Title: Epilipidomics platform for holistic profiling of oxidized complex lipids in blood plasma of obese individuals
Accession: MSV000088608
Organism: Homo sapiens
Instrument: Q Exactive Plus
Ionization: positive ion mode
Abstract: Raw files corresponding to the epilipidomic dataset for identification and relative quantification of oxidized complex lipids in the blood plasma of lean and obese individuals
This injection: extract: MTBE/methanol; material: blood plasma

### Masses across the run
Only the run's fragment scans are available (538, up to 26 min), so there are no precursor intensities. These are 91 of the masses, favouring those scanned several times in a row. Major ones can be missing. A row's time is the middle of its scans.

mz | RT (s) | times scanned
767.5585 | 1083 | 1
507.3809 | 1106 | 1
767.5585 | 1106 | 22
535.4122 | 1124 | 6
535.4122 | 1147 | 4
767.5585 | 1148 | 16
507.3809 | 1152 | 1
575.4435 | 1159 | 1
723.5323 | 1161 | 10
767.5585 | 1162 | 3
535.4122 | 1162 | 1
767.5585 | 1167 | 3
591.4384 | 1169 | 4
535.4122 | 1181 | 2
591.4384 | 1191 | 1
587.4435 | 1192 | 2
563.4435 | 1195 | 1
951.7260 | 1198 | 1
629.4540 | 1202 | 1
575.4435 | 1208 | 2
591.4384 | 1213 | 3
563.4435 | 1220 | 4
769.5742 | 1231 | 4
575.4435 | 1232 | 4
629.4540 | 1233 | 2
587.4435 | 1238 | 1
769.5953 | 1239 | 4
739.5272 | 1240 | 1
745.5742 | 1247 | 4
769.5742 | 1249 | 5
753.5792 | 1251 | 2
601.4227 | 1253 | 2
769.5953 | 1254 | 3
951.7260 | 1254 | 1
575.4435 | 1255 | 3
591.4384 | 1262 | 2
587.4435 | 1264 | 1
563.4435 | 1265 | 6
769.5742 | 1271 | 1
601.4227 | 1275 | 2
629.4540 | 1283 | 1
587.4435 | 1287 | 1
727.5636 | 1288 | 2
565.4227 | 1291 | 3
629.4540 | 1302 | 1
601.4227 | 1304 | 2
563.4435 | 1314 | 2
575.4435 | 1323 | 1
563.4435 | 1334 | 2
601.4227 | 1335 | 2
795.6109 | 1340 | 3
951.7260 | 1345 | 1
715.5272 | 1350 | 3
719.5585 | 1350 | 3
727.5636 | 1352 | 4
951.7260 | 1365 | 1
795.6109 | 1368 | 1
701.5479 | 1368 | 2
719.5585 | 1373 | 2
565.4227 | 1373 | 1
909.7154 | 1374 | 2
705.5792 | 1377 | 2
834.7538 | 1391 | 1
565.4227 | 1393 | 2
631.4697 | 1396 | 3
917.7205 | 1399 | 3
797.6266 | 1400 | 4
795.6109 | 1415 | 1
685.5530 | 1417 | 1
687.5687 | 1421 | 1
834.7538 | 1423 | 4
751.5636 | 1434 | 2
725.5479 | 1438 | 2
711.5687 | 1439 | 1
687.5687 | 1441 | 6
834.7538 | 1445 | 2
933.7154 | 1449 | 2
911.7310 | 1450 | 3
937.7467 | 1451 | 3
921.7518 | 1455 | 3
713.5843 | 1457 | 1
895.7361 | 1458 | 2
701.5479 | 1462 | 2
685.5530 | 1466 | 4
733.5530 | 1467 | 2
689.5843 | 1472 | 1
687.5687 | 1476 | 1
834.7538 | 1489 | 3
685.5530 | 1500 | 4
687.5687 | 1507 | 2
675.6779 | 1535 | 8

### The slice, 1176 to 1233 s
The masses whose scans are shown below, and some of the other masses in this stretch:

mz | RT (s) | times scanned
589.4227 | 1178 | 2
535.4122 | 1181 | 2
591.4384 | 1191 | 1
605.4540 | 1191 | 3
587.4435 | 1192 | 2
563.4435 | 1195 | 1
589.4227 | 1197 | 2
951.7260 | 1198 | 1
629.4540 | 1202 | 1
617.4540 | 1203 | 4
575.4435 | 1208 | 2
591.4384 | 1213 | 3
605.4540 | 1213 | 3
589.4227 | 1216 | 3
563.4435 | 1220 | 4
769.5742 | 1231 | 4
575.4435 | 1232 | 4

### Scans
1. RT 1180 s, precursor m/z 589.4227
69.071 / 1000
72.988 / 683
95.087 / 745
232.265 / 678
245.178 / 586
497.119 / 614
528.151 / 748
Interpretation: Ion formula probably C32H62O7P+. This scan alone may not settle the call.

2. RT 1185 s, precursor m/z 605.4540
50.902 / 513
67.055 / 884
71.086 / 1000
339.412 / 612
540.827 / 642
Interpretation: A weak lead: PA O-30:1, C33H65O7P, [M+H]+. This scan alone may not settle the call. (p = 0.66).
Fragment ions: 71.086 = C5H11+; 67.055 = C5H7+

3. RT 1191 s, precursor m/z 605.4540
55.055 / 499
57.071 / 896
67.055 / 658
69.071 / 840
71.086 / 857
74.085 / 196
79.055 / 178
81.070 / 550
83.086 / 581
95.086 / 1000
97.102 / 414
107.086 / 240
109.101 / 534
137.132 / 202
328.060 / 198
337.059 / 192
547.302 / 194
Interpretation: A weak lead: PA O-30:1, C33H65O7P, [M+H]+. This scan alone may not settle the call. (p = 0.65).
Fragment ions: 137.132 = C10H17+; 109.101 = C8H13+; 107.086 = C8H11+; 97.102 = C7H13+; 95.086 = C7H11+; 83.086 = C6H11+; 81.070 = C6H9+; 79.055 = C6H7+; 71.086 = C5H11+; 69.071 = C5H9+; 67.055 = C5H7+; 57.071 = C4H9+; 55.055 = C4H7+

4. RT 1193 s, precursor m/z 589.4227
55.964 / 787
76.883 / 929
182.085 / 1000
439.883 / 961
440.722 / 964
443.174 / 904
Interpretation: Ion formula probably C32H62O7P+. This scan alone may not settle the call. Some main peaks are unassigned, so the spectrum may be mixed.

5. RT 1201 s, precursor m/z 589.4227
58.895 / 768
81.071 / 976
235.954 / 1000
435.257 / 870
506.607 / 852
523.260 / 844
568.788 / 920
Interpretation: Ion formula probably C32H62O7P+. This scan alone may not settle the call.

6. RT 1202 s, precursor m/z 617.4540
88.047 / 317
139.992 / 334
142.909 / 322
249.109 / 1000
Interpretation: Ion formula probably C34H66O7P+. This scan alone may not settle the call. Some main peaks are unassigned, so the spectrum may be mixed.

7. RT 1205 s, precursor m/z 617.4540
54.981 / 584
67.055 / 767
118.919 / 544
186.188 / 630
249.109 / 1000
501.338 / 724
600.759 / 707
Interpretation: Ion formula probably C34H66O7P+. This scan alone may not settle the call. Some main peaks are unassigned, so the spectrum may be mixed.

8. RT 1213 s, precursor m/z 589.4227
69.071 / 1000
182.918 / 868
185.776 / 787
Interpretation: Ion formula probably C32H62O7P+. This scan alone may not settle the call.

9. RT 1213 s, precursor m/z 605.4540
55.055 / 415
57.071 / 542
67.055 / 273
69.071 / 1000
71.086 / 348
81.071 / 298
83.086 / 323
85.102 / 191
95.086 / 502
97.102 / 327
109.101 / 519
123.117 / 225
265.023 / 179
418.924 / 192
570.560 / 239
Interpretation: Low-mass fragments fit 123.117 C9H15+, 109.101 C8H13+, 97.102 C7H13+, 95.086 C7H11+, 85.102 C6H13+, 83.086 C6H11+, 81.071 C6H9+, 71.086 C5H11+, 69.071 C5H9+.

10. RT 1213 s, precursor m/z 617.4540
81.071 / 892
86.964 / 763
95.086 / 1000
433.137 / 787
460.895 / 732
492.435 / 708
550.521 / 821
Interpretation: Ion formula probably C34H66O7P+. This scan alone may not settle the call.

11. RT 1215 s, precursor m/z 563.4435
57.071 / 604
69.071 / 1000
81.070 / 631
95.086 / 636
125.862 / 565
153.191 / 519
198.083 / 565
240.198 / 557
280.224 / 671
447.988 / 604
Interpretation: Ion formula probably C36H60NaO3+. This scan alone may not settle the call. Some main peaks are unassigned, so the spectrum may be mixed.

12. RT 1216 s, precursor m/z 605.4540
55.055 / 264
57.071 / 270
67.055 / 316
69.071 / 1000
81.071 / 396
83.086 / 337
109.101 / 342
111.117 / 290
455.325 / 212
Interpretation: Low-mass fragments fit 111.117 C8H15+, 109.101 C8H13+, 83.086 C6H11+, 81.071 C6H9+, 69.071 C5H9+, 67.055 C5H7+.

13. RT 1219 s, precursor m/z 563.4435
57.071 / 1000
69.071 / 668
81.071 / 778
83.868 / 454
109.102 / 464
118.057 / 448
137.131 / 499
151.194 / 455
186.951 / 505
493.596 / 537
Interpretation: Likely formula C36H60O3 ([M+Na]+, ion C36H60NaO3+). (p = 0.74). Class: Steroids and steroid derivatives. This scan alone may not settle the call.
Chance of each structure for C36H60O3 [M+Na]+: CC(=O)CCCCCCC(=O)OC1CCC2(C)C(=CCC3C2CCC2(C)C(C(C)CCCC(C)C)CCC32)C1 (0.12); CC(C)CCCC(C)C1CCC2C3CC=C4CC(OC(=O)CCCCCCCC=O)CCC4(C)C3CCC12C (0.11); other (0.77)
Fragment ions: 109.102 = C8H13+; 81.071 = C6H9+; 69.071 = C5H9+; 57.071 = C4H9+

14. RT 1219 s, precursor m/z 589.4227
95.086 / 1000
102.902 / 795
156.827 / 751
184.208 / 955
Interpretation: Ion formula probably C32H62O7P+. This scan alone may not settle the call.

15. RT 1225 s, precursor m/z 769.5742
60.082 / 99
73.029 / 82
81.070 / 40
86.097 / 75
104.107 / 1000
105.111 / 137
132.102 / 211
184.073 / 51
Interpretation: Low-mass fragments fit 104.107 C5H14NO+, 86.097 C5H12N+. Often a marker: 104.107 (choline); isomers are possible.

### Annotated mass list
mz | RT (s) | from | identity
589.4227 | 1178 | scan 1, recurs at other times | tentatively C32H62O7P+ (perhaps background, or a peak's tail)
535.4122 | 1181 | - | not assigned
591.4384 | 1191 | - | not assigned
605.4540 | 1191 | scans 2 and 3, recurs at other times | tentatively PA O-30:1, C33H65O7P [M+H]+ (perhaps background, or a peak's tail)
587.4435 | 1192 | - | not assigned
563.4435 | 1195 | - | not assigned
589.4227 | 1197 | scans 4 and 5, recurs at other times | tentatively C32H62O7P+ (the spectrum may be mixed) (perhaps background, or a peak's tail)
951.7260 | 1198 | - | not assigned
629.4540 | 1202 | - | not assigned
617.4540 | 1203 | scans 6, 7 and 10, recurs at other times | tentatively C34H66O7P+ (the spectrum may be mixed) (perhaps background, or a peak's tail)
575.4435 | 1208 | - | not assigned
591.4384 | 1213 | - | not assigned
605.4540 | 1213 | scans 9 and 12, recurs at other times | not assigned (perhaps background, or a peak's tail)
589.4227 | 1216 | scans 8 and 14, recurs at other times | tentatively C32H62O7P+ (perhaps background, or a peak's tail)
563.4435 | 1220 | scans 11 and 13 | probably C36H60O3 [M+Na]+
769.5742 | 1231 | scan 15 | not assigned
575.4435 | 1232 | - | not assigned